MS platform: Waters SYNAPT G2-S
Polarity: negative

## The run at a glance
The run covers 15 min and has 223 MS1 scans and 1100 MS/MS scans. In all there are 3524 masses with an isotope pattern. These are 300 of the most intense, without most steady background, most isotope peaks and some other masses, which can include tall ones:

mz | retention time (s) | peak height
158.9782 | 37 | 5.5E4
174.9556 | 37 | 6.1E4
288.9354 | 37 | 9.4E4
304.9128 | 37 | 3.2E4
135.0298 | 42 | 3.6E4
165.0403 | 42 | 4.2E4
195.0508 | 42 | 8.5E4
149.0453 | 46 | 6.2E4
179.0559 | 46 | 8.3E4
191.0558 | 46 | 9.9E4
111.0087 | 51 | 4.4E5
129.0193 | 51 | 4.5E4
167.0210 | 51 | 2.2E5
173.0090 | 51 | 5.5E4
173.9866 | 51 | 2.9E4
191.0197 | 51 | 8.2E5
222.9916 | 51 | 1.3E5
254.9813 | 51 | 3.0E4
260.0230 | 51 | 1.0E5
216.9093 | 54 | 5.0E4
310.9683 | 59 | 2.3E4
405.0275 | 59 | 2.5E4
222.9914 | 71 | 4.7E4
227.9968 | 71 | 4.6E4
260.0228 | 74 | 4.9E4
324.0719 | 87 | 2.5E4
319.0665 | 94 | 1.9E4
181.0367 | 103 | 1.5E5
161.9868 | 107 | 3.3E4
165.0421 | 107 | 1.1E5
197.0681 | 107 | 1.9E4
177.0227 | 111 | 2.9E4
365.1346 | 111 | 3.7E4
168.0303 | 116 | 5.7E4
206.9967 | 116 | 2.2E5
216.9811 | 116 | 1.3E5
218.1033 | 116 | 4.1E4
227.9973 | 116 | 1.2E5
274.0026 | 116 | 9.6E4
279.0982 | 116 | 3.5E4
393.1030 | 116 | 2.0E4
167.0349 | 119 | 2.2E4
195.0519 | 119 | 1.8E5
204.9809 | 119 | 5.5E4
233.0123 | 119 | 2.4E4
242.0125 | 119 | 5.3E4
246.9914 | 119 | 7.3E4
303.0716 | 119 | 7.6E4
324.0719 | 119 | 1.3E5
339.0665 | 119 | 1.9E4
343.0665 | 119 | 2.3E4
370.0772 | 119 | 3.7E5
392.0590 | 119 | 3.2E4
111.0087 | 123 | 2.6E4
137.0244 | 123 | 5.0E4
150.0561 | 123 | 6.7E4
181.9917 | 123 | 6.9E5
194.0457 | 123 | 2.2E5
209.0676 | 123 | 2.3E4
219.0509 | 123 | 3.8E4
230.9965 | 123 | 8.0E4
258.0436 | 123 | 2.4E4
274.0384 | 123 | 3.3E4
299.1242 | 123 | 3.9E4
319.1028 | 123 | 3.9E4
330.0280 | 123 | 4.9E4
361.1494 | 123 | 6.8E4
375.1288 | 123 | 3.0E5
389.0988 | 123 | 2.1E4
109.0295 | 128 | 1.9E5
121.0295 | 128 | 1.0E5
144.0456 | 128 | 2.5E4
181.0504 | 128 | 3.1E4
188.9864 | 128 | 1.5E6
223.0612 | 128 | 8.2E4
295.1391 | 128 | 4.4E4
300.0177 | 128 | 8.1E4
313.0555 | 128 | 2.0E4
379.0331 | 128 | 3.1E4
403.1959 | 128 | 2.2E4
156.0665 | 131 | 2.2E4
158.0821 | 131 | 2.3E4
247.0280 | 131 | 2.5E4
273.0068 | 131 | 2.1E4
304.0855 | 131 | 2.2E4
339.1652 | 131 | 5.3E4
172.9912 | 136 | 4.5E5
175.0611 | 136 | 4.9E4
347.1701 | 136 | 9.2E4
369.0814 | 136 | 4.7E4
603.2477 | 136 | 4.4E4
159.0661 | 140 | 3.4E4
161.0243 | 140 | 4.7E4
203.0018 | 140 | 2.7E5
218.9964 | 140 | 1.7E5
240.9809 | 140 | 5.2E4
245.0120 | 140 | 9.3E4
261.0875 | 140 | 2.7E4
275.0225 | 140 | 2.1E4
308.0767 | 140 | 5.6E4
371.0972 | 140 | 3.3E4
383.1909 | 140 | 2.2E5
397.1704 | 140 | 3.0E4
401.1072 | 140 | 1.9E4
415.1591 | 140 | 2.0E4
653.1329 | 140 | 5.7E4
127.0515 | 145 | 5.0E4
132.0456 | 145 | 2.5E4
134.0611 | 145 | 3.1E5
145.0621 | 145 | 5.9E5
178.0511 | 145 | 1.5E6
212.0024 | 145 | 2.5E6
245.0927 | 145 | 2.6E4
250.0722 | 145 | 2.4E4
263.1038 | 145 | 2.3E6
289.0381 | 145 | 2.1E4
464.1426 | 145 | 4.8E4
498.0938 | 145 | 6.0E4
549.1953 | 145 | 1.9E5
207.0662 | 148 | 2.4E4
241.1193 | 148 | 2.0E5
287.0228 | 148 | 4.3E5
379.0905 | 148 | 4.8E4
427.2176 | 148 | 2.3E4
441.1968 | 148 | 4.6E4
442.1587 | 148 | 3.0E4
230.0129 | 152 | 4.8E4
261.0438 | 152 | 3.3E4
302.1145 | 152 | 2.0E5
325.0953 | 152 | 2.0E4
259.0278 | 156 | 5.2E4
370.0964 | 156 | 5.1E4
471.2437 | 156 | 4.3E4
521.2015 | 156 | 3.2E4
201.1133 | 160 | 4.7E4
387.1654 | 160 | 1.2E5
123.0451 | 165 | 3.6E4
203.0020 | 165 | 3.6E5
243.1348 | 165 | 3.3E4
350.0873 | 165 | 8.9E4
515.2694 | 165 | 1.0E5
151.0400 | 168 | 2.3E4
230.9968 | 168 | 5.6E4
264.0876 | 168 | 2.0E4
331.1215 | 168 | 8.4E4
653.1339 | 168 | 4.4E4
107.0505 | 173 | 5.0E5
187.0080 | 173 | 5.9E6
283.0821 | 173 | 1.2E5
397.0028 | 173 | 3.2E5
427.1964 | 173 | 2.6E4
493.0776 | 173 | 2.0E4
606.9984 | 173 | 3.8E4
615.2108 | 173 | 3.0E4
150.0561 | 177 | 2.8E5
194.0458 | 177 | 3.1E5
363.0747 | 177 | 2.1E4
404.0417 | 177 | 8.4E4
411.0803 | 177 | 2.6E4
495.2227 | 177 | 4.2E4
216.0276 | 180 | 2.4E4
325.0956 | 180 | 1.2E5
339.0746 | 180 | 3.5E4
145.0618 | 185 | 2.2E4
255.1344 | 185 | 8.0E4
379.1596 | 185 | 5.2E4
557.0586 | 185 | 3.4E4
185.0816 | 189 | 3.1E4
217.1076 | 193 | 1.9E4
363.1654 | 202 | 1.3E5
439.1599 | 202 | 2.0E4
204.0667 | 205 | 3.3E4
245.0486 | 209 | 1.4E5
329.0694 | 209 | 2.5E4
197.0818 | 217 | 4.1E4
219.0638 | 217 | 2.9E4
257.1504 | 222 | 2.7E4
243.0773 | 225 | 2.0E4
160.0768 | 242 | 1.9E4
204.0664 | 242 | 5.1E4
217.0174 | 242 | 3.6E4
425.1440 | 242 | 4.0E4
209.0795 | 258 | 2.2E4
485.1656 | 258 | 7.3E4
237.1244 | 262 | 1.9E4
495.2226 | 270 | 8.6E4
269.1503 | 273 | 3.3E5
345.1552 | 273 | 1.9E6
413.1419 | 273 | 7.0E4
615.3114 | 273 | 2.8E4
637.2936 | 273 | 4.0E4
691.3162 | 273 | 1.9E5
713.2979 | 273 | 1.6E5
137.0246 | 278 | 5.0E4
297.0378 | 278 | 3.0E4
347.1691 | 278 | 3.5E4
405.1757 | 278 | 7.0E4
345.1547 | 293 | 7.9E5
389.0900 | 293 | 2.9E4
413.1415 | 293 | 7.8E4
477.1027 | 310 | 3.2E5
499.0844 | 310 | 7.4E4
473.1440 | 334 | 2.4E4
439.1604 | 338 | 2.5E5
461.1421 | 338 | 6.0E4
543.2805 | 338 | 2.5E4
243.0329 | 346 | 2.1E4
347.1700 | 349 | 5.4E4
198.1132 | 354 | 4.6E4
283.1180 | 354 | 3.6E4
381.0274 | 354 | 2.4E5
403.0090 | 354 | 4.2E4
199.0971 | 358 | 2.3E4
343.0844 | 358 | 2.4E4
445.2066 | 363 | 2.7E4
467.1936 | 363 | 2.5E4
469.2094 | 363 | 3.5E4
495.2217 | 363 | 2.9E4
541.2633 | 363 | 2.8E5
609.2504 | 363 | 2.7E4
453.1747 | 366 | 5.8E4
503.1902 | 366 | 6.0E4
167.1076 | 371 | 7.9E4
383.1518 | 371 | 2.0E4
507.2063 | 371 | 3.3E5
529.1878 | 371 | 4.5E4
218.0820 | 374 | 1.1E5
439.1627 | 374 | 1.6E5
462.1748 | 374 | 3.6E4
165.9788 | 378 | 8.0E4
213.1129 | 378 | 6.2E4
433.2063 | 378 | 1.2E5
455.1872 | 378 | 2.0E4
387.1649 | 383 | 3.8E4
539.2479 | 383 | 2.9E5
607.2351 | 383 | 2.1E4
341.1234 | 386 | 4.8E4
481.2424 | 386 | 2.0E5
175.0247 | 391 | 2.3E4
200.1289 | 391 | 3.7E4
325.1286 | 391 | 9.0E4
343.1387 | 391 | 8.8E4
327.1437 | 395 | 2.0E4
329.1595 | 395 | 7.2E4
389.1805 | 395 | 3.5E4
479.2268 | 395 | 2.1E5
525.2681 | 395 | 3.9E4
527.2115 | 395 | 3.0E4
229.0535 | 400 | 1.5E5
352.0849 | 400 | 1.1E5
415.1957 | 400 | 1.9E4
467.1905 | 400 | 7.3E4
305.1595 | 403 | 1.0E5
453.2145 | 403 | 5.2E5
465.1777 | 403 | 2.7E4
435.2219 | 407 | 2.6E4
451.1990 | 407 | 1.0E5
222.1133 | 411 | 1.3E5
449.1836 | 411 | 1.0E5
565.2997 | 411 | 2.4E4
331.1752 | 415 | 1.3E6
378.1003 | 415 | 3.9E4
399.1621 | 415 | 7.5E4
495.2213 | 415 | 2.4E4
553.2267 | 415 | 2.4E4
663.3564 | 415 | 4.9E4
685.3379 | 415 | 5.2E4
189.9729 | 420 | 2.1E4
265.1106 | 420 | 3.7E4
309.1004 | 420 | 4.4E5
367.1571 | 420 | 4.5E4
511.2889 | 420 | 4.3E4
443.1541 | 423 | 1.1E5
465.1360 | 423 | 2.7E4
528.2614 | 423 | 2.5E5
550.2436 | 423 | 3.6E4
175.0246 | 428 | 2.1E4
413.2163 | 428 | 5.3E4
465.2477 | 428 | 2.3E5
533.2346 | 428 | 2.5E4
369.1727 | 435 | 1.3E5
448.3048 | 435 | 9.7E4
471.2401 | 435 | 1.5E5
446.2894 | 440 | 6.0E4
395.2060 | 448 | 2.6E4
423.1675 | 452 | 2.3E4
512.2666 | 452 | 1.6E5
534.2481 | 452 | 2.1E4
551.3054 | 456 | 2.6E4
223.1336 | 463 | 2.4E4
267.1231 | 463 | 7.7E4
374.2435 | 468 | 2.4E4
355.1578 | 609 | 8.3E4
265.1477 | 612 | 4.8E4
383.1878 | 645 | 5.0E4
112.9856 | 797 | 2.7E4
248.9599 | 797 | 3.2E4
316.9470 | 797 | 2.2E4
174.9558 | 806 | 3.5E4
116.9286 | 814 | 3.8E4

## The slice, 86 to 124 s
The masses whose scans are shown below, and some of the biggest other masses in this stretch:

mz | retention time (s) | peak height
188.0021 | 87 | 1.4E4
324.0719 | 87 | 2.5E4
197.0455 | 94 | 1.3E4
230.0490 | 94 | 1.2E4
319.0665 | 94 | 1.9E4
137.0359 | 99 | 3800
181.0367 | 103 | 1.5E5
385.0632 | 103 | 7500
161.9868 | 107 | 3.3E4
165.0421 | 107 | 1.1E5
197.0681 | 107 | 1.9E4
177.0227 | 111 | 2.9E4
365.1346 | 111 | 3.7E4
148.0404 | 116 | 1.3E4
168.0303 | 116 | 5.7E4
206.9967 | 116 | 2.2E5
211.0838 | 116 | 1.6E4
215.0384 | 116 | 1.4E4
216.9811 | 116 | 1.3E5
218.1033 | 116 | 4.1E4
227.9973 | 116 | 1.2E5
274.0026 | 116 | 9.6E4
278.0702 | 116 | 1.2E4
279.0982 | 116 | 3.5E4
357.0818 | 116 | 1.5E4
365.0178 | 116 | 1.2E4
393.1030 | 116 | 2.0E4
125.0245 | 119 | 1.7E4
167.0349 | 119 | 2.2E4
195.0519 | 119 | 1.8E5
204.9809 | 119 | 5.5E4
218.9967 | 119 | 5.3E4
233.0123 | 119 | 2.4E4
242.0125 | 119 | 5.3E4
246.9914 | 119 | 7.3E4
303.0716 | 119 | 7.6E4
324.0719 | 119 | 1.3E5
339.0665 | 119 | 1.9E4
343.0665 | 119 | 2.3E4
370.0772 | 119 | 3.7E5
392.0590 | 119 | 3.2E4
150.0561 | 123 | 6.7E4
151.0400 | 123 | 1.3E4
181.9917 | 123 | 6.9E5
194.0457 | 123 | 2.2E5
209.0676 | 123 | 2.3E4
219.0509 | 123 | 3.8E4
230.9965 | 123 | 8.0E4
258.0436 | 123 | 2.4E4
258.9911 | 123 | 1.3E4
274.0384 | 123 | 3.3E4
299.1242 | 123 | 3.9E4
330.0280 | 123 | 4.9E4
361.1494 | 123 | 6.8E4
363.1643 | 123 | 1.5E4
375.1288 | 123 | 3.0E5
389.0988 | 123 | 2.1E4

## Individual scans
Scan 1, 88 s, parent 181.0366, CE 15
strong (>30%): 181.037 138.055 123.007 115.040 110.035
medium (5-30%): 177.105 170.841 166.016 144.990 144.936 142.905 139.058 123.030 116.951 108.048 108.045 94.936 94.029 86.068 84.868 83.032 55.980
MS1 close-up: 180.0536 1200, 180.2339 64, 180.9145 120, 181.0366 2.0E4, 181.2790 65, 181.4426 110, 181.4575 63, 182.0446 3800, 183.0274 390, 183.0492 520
C6H5N4O3-; most likely C6H6N4O3 as [M-H]-. No structure assigned. Some main peaks are unassigned, so the spectrum may be mixed.

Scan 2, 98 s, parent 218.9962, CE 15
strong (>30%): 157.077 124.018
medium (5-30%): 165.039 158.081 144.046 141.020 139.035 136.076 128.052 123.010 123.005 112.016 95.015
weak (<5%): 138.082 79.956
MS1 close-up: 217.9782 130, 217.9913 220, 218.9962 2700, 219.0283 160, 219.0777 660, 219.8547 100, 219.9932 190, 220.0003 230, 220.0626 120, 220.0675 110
The ion is C7H7O6S-. A better scan would help confirm this. Some main peaks are unassigned, so the spectrum may be mixed.

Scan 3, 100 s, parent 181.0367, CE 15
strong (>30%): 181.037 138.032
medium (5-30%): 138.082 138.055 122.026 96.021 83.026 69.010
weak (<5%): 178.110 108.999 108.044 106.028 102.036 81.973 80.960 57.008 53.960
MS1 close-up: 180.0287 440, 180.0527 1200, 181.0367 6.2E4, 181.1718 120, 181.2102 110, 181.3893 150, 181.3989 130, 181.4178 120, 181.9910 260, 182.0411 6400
The ion is C6H5N4O3-.
Annotated peaks: 69.010 C2HN2O- loss of C4H4N2O2 | 83.026 C3H3N2O- loss of C3H2N2O2 | 96.021 C3H2N3O- loss of C3H3NO2 | 138.032 C5H4N3O2- loss of HNCO | 181.037 C6H5N4O3- (precursor)

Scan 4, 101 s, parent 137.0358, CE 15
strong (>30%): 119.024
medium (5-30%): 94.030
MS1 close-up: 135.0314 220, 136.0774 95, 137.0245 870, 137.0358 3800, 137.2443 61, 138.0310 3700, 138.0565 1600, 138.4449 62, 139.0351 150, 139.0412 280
C6H5N2O2-; most likely C6H6N2O2 as [M-H]-. No structure assigned. A better scan would help confirm this.
Ranked candidates for C6H6N2O2 [M-H]-: 1,5-dihydro-1,5-diazocine-2,6-dione, O=C1C=CNC(=O)C=CN1: 0.06 | 3-oxo-2H-pyridine-2-carboxamide, NC(=O)C1N=CC=CC1=O: 0.04 | other: 0.90
Annotated peaks: 94.030 C5H4NO- loss of HNCO

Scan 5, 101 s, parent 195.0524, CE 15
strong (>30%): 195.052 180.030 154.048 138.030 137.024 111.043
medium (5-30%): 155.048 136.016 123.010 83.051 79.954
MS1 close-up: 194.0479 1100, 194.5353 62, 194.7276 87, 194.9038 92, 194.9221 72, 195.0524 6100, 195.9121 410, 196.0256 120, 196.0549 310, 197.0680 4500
C7H7N4O3-; most likely C7H8N4O3 as [M-H]-. No structure assigned. Class: Imidazopyrimidines.
Ranked candidates for C7H8N4O3 [M-H]-: 1,3-dimethyluric acid, Cn1c(=O)c2[nH]c(=O)[nH]c2n(C)c1=O: 0.26 | 6,8-dihydroxy-3,7-dimethylpurin-2-one, Cn1c(=O)[nH]c(=O)c2c1[nH]c(=O)n2C: 0.14 | 1,7-dimethyluric acid, Cn1c(=O)[nH]c2[nH]c(=O)n(C)c2c1=O: 0.14 | other: 0.46
Annotated peaks: 83.051 C5H7O- loss of C2N4O2 | 138.030 C5H4N3O2- loss of C2H3NO | 155.048 C6H7N2O3- loss of CN2 | 195.052 C7H7N4O3- (precursor)

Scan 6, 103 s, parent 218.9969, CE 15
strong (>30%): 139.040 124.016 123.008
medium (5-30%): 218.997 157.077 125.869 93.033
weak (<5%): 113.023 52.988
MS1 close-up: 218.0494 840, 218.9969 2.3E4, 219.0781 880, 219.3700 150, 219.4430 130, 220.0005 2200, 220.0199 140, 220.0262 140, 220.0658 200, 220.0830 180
C7H7O6S-; most likely C7H8O6S as [M-H]-. No structure assigned.
Ranked candidates for C7H8O6S [M-H]-: Methylpyrogallol sulfate 1, COc1cccc(O)c1OS(=O)(=O)O: 0.09 | Methylpyrogallol sulfate 2, COc1cccc(OS(=O)(=O)O)c1O: 0.07 | 2-methylpyrogallol sulfate, COc1c(O)cccc1OS(=O)(=O)O: 0.04 | other: 0.80
Annotated peaks: 139.040 C7H7O3- loss of SO3 | 218.997 C7H7O6S- (precursor)

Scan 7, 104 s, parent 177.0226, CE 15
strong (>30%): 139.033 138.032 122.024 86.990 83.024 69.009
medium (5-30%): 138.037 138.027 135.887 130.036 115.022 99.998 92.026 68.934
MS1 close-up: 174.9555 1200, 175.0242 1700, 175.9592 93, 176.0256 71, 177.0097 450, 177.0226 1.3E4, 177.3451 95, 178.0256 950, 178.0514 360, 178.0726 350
Unassigned.

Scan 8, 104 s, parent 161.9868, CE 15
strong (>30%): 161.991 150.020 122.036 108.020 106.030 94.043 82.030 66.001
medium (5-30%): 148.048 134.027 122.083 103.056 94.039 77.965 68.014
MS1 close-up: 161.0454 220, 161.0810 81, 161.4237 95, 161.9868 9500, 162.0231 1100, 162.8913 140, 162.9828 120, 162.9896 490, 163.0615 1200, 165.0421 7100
The ion is C4H4NO4S-. Some main peaks are unassigned, so the spectrum may be mixed.

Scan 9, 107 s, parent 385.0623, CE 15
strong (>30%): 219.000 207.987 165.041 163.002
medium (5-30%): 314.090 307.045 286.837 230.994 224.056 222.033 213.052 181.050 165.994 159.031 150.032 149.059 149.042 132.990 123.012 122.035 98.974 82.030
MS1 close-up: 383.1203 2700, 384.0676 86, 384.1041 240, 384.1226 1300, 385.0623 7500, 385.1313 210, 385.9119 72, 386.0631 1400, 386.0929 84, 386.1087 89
The ion is C12H10N8NaO6-. This ion alone may not settle the call.
Annotated peaks: 82.030 C4H4NO- | 307.045 C10H7N6O6- loss of C2H3N2Na

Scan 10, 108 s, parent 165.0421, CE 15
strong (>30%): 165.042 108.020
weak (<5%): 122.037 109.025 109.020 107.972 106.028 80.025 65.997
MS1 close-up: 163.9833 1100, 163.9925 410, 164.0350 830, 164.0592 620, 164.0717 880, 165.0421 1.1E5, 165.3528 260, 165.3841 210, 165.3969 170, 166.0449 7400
Tentatively 1-Methylxanthine, Cn1c(=O)[nH]c2nc[nH]c2c1=O (C6H6N4O2, [M-H]-).
Ranked candidates for C6H6N4O2 [M-H]-: 1-Methylxanthine, Cn1c(=O)[nH]c2nc[nH]c2c1=O: 0.54 | 3-imino-5-methylpyrrolo[3,4-c]pyrazole-4,6-diol, Cn1c(O)c2c(c1O)C(=N)N=N2: 0.27 | other: 0.19
Annotated peaks: 65.997 C3NO- loss of C3H5N3O | 80.025 C3H2N3- loss of C3H3NO2 | 108.020 C4H2N3O- loss of C2H3NO | 122.037 C5H4N3O- loss of HNCO | 165.042 C6H5N4O2- (precursor)

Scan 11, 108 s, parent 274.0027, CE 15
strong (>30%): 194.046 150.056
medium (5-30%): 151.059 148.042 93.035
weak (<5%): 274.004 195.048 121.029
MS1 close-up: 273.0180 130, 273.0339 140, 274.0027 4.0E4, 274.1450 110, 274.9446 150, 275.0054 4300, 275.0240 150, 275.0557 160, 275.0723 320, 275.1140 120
C9H9NO7S, seen as [M-H]-. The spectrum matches 4-Hydroxyhippuric acid sulfate, O=C(O)CNC(=O)c1cccc(OS(=O)(=O)O)c1 (MSI level 2).
Annotated peaks: 93.035 C6H5O- loss of C3H3NO6S | 121.029 C7H5O2- loss of C2H3NO5S | 148.042 C8H6NO2- loss of CH2O5S | 150.056 C8H8NO2- loss of CO5S | 194.046 C9H8NO4- (*Oc1cccc(C(=O)NCC(=O)O)c1) | 274.004 C9H8NO7S- (precursor)

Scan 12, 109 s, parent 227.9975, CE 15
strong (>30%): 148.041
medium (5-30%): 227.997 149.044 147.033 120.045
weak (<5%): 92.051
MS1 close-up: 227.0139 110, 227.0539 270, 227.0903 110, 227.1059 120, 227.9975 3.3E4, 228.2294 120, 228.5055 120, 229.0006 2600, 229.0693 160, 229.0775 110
C8H6NO5S-; most likely C8H7NO5S as [M-H]-. No structure assigned.
Ranked candidates for C8H7NO5S [M-H]-: (2-oxo-1,3-dihydroindol-5-yl) hydrogen sulfate, O=C1Cc2cc(OS(=O)(=O)O)ccc2N1: 0.22 | (5-hydroxy-1H-indol-6-yl) hydrogen sulfate, O=S(=O)(O)Oc1cc2[nH]ccc2cc1O: 0.07 | O=C1Cc2ccc(OS(=O)(=O)O)cc2N1 (in silico): 0.04 | other: 0.67
Annotated peaks: 92.051 C6H6N- loss of C2O5S | 120.045 C7H6NO- loss of CO4S | 148.041 C8H6NO2- loss of SO3 | 227.997 C8H6NO5S- (precursor)

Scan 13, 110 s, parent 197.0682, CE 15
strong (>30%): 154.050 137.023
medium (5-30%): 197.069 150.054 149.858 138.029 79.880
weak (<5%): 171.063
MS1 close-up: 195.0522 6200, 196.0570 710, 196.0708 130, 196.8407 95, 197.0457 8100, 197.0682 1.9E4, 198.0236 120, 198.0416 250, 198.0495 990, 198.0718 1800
C7H9N4O3-; most likely C7H10N4O3 as [M-H]-. No structure assigned. A better scan would help confirm this.
Ranked candidates for C7H10N4O3 [M-H]-: CN(C=O)c1c(N)[nH]c(=O)n(C)c1=O: 0.05 | CNc1[nH]c(=O)[nH]c(=O)c1N(C)C=O: 0.05 | 6-Amino-5-(N-methylformylamino)-1-methyluracil, CN(C=O)c1c(N)n(C)c(=O)[nH]c1=O: 0.04 | 6-Amino-5-formamido-1,3-dimethyluracil, Cn1c(N)c(NC=O)c(=O)n(C)c1=O: 0.03 | other: 0.83

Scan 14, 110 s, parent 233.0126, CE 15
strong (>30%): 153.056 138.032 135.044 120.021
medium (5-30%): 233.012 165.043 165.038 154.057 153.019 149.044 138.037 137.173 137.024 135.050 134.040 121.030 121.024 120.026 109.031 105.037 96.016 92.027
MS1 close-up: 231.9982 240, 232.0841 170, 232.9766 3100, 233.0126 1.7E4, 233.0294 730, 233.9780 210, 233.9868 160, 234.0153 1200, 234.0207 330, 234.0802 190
C8H9O6S-; most likely C8H10O6S as [M-H]-. No structure assigned.
Ranked candidates for C8H10O6S [M-H]-: vanillyl alcohol 4-sulfate, COc1cc(CO)ccc1OS(=O)(=O)O: 0.47 | other: 0.53
Annotated peaks: 109.031 C6H5O2- loss of C2H4O4S | 137.024 C7H5O3- loss of CH4O3S | 153.019 C7H5O4- loss of CH4O2S | 153.056 C8H9O3- loss of SO3 | 233.012 C8H9O6S- (precursor)

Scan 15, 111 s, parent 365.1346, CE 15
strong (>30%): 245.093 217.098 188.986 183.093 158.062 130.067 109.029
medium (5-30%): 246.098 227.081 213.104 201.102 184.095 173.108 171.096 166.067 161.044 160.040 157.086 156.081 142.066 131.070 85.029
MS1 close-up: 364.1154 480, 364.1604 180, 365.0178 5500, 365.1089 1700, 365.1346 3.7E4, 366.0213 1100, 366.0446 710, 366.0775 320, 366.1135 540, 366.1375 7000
Likely Tryptophan 2-C-mannoside, NC(Cc1c(C2OC(CO)C(O)C(O)C2O)[nH]c2ccccc12)C(=O)O or a close isomer (C17H22N2O7, [M-H]-).
Ranked candidates for C17H22N2O7 [M-H]-: Tryptophan 2-C-mannoside, NC(Cc1c(C2OC(CO)C(O)C(O)C2O)[nH]c2ccccc12)C(=O)O: 0.08 | O=C(O)C1Cc2c([nH]c3ccccc23)C(C(O)C(O)C(O)C(O)CO)N1: 0.04 | other: 0.88
Annotated peaks: 85.029 C4H5O2- | 109.029 C6H5O2- | 130.067 C9H8N- | 142.066 C10H8N- | 156.081 C11H10N- | 157.086 C8H13O3- | 158.062 C10H8NO- | 160.040 C9H6NO2- | 166.067 C12H8N- loss of C5H13NO7 | 173.108 C11H13N2- loss of C6H8O7 | 183.093 C12H11N2- loss of C5H10O7 | 201.102 C12H13N2O- loss of C5H8O6 | 213.104 C13H13N2O- loss of C4H8O6 | 217.098 C12H13N2O2- loss of C5H8O5 | 227.081 C13H11N2O2- loss of C4H10O5 | 245.093 C13H13N2O3- loss of C4H8O4

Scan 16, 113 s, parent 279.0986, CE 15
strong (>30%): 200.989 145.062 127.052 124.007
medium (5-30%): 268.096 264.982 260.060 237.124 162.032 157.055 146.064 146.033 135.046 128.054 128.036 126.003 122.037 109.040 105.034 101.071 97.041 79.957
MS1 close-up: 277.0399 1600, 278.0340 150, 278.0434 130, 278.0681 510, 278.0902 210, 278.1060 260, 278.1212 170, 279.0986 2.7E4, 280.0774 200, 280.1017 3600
Ion formula probably C13H15N2O5-.
Ranked candidates for C13H16N2O5 [M-H]-: 5-amino-5-oxo-2-(phenylmethoxycarbonylamino)pentanoic acid, NC(=O)CCC(NC(=O)OCc1ccccc1)C(=O)O: 0.05 | 3-hydroxyphenylacetoylglutamine, NC(=O)CCC(NC(=O)Cc1cccc(O)c1)C(=O)O: 0.05 | NC(=O)CCC(NC(=O)Cc1ccc(O)cc1)C(=O)O (in silico): 0.05 | other: 0.85
Annotated peaks: 97.041 C4H5N2O- loss of C9H10O4 | 101.071 C4H9N2O- loss of C9H6O4 | 105.034 C7H5O- loss of C6H10N2O4 | 109.040 C5H5N2O- loss of C8H10O4 | 127.052 C5H7N2O2- loss of C8H8O3 | 128.036 C5H6NO3- loss of C8H9NO2 | 135.046 C8H7O2- loss of C5H8N2O3 | 145.062 C5H9N2O3- loss of C8H6O2

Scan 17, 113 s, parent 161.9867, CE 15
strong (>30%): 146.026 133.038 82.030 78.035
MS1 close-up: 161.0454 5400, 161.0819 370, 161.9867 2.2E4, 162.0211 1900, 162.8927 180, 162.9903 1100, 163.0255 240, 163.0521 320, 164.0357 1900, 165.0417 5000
Ion formula probably C4H4NO4S-. A better scan would help confirm this. Some main peaks are unassigned, so the spectrum may be mixed.

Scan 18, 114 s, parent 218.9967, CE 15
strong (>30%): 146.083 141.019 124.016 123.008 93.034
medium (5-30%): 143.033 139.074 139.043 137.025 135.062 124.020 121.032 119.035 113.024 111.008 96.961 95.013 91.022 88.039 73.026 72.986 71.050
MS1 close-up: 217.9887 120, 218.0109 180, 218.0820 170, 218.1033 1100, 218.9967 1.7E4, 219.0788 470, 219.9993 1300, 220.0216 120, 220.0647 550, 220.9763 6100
C7H7O6S-; most likely C7H8O6S as [M-H]-. No structure assigned.
Annotated peaks: 71.050 C4H7O- loss of C3O5S | 93.034 C6H5O- loss of CH2O5S | 95.013 C5H3O2- loss of C2H4O4S | 96.961 HO4S- loss of C7H6O2 | 111.008 C5H3O3- loss of C2H4O3S | 113.024 C5H5O3- loss of C2H2O3S | 119.035 C4H7O4- loss of C3O2S | 137.025 C7H5O3- loss of H2O3S | 141.019 C6H5O4- loss of CH2O2S

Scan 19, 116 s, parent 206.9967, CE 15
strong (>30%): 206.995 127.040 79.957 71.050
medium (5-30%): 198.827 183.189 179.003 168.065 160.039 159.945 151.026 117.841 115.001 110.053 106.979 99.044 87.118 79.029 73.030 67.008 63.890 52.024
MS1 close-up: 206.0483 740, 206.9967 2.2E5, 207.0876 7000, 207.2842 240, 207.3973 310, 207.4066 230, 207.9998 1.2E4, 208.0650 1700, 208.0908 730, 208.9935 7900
Ion formula probably C6H7O6S-.

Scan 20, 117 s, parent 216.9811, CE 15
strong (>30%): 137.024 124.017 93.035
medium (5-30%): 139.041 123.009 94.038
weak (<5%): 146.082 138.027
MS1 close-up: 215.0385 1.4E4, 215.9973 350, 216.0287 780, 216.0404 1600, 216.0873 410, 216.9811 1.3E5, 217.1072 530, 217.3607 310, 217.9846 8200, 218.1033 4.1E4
C7H5O6S-; most likely C7H6O6S as [M-H]-. No structure assigned.
Annotated peaks: 93.035 C6H5O- loss of CO5S | 137.024 C7H5O3- loss of SO3

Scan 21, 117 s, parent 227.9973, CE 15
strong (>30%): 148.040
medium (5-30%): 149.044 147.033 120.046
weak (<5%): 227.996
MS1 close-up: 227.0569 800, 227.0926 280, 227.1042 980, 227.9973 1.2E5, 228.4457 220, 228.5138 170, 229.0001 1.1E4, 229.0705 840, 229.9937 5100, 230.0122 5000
C8H6NO5S-; most likely C8H7NO5S as [M-H]-. No structure assigned.
Ranked candidates for C8H7NO5S [M-H]-: (2-oxo-1,3-dihydroindol-5-yl) hydrogen sulfate, O=C1Cc2cc(OS(=O)(=O)O)ccc2N1: 0.22 | (5-hydroxy-1H-indol-6-yl) hydrogen sulfate, O=S(=O)(O)Oc1cc2[nH]ccc2cc1O: 0.07 | O=C1Cc2ccc(OS(=O)(=O)O)cc2N1 (in silico): 0.04 | other: 0.67
Annotated peaks: 120.046 C7H6NO- loss of CO4S | 148.040 C8H6NO2- loss of SO3 | 227.996 C8H6NO5S- (precursor)

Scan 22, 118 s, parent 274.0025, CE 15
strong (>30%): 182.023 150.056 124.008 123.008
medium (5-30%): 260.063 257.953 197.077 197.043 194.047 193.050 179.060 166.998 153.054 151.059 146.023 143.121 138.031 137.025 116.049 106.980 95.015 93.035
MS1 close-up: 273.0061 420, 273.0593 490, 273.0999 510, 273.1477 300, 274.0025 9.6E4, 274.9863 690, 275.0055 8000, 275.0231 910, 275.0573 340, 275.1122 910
Elutes with scan 12, and the two masses fit one molecule, C8H7NO5S, as [M-H]- there and [M+HCOO]- here. The ion is then C9H8NO7S-.
Annotated peaks: 93.035 C6H5O- loss of C3H3NO6S | 95.015 C5H3O2- loss of C4H5NO5S | 106.980 C2H3O3S- loss of C7H5NO4 | 116.049 C8H6N- loss of CH2O7S | 137.025 C7H5O3- loss of C2H3NO4S | 150.056 C8H8NO2- loss of CO5S | 194.047 C9H8NO4- loss of SO3

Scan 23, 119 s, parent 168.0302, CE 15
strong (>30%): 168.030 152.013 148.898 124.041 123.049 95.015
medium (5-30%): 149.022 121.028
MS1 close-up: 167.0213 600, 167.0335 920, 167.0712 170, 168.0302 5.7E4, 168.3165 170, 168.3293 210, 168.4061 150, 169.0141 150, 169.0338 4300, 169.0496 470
Ion formula probably C7H6NO4-.
Ranked candidates for C7H7NO4 [M-H]-: 2-Methoxy-5-nitrophenol, COc1ccc([N+](=O)[O-])cc1O: 0.08 | 1-(aminomethyl)-2,5-dioxocyclopent-3-ene-1-carboxylic acid, NCC1(C(=O)O)C(=O)C=CC1=O: 0.05 | 3,4-dihydro-2H-pyrano[3,4-d][1,3]oxazole-6-carboxylic acid, O=C(O)C1=CC2=C(CO1)NCO2: 0.05 | other: 0.82
Annotated peaks: 95.015 C5H3O2- loss of C2H3NO2 | 124.041 C6H6NO2- loss of CO2 | 168.030 C7H6NO4- (precursor)

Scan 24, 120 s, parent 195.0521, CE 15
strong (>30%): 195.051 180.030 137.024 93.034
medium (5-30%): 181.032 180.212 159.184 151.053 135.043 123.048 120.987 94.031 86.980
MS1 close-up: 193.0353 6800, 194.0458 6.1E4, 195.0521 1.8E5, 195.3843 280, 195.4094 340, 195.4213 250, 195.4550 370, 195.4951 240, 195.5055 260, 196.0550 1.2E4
C7H7N4O3-; most likely C7H8N4O3 as [M-H]-. No structure assigned.
Ranked candidates for C7H8N4O3 [M-H]-: 1,7-dimethyluric acid, Cn1c(=O)[nH]c2[nH]c(=O)n(C)c2c1=O: 0.37 | 6,8-dihydroxy-3,7-dimethylpurin-2-one, Cn1c(=O)[nH]c(=O)c2c1[nH]c(=O)n2C: 0.07 | 3-hydroxy-1,8-dimethyl-7H-purine-2,6-dione, Cc1nc2c([nH]1)c(=O)n(C)c(=O)n2O: 0.05 | 1,9-dimethyluric acid, Cn1c(=O)[nH]c2c([nH]c(=O)n2C)c1=O: 0.03 | other: 0.48
Annotated peaks: 94.031 C5H4NO- loss of C2H3N3O2 | 195.051 C7H7N4O3- (precursor)

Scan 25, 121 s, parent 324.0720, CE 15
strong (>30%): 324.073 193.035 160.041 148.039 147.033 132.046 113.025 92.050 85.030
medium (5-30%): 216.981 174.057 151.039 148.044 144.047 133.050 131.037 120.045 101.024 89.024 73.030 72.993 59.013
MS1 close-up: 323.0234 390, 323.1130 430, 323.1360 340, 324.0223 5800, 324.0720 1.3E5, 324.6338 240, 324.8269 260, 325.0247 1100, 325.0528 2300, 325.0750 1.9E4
C14H14NO8-; most likely C14H15NO8 as [M-H]-. No structure assigned.
Annotated peaks: 59.013 C2H3O2- | 72.993 C2HO3- | 73.030 C3H5O2- | 85.030 C4H5O2- | 89.024 C3H5O3- | 92.050 C6H6N- | 101.024 C4H5O3- | 113.025 C5H5O3- | 120.045 C7H6NO- | 132.046 C8H6NO- loss of C6H8O7 | 144.047 C9H6NO- loss of C5H8O7 | 148.039 C8H6NO2- loss of C6H8O6 | 151.039 C8H7O3- loss of C6H7NO5 | 160.041 C9H6NO2- loss of C5H8O6 | 174.057 C10H8NO2- loss of C4H6O6 | 193.035 C6H9O7- loss of C8H5NO | 324.073 C14H14NO8- (precursor)

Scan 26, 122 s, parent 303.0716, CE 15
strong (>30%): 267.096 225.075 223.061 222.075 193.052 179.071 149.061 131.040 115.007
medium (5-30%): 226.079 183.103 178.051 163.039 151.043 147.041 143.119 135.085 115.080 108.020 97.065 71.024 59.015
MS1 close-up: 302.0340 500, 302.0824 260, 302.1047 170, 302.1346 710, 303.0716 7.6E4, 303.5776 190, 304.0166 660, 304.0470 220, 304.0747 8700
Ion formula probably C12H15O9-. A better scan would help confirm this.

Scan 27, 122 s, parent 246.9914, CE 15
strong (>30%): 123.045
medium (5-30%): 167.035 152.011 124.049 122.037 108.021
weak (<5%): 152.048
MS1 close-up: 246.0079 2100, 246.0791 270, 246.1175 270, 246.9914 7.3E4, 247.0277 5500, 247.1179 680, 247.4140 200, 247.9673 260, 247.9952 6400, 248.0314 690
C8H7O7S-; most likely C8H8O7S as [M-H]-. No structure assigned. Class: Organic sulfuric acids and derivatives.
Annotated peaks: 123.045 C7H7O2- loss of CO5S | 167.035 C8H7O4- loss of SO3

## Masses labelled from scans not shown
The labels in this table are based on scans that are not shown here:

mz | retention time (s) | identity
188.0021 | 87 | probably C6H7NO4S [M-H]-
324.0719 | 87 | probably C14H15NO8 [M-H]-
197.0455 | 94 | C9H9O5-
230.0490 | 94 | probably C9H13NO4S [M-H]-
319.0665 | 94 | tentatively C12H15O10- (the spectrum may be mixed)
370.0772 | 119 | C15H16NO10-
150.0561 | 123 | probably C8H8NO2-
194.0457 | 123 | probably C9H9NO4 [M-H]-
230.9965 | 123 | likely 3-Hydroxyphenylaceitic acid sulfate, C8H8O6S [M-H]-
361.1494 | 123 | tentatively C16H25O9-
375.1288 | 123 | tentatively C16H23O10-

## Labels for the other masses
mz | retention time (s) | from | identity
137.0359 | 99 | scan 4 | probably C6H6N2O2 [M-H]-
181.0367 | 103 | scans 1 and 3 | probably C6H6N4O3 [M-H]- (the spectrum may be mixed)
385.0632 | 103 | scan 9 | probably C12H10N8NaO6-
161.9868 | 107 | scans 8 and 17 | probably C4H4NO4S- (the spectrum may be mixed)
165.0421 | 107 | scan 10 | tentatively 1-Methylxanthine, C6H6N4O2 [M-H]-
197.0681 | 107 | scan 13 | probably C7H10N4O3 [M-H]-
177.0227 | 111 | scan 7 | unassigned
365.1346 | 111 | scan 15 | likely Tryptophan 2-C-mannoside or an isomer, C17H22N2O7 [M-H]-
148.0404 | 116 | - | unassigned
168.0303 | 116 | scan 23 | tentatively C7H6NO4-
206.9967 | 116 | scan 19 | tentatively C6H7O6S-
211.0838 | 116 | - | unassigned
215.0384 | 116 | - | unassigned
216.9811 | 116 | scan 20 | probably C7H6O6S [M-H]-
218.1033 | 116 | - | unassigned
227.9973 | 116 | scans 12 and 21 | probably C8H7NO5S [M-H]-
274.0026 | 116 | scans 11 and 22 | putatively 4-Hydroxyhippuric acid sulfate, C9H9NO7S [M-H]-
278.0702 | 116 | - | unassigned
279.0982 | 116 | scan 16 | tentatively C13H15N2O5-
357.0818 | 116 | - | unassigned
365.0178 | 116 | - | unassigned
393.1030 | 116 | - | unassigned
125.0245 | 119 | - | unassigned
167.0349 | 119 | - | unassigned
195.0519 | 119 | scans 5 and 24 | probably C7H8N4O3 [M-H]-
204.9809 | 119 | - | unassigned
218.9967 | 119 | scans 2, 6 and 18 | probably C7H8O6S [M-H]-
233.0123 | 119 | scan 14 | probably C8H10O6S [M-H]-
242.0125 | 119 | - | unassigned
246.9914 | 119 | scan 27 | probably C8H8O7S [M-H]-
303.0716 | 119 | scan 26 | tentatively C12H15O9-
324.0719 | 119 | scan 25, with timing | probably [M-H]- of the molecule that gives 370.0772 (C14H15NO8)
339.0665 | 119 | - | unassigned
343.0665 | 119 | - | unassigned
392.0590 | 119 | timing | probably [M-H+HCOONa]- of the molecule that gives 370.0772 (C14H15NO8)
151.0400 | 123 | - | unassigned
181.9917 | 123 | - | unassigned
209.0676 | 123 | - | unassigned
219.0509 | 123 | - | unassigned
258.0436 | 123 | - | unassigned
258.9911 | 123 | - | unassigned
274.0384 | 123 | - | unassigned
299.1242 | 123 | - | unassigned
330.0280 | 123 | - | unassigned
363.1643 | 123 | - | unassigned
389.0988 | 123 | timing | probably [2M-H]- of the molecule that gives 194.0457 (C9H9NO4)

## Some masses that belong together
- At 119 s, 3 masses probably come from one molecule, C14H15NO8: 370.0772 [M+HCOO]-, 324.0719 [M-H]- and 392.0590 [M-H+HCOONa]-.
- At 123 s, 2 masses probably come from one molecule, C9H9NO4: 194.0457 [M-H]- and 389.0988 [2M-H]-.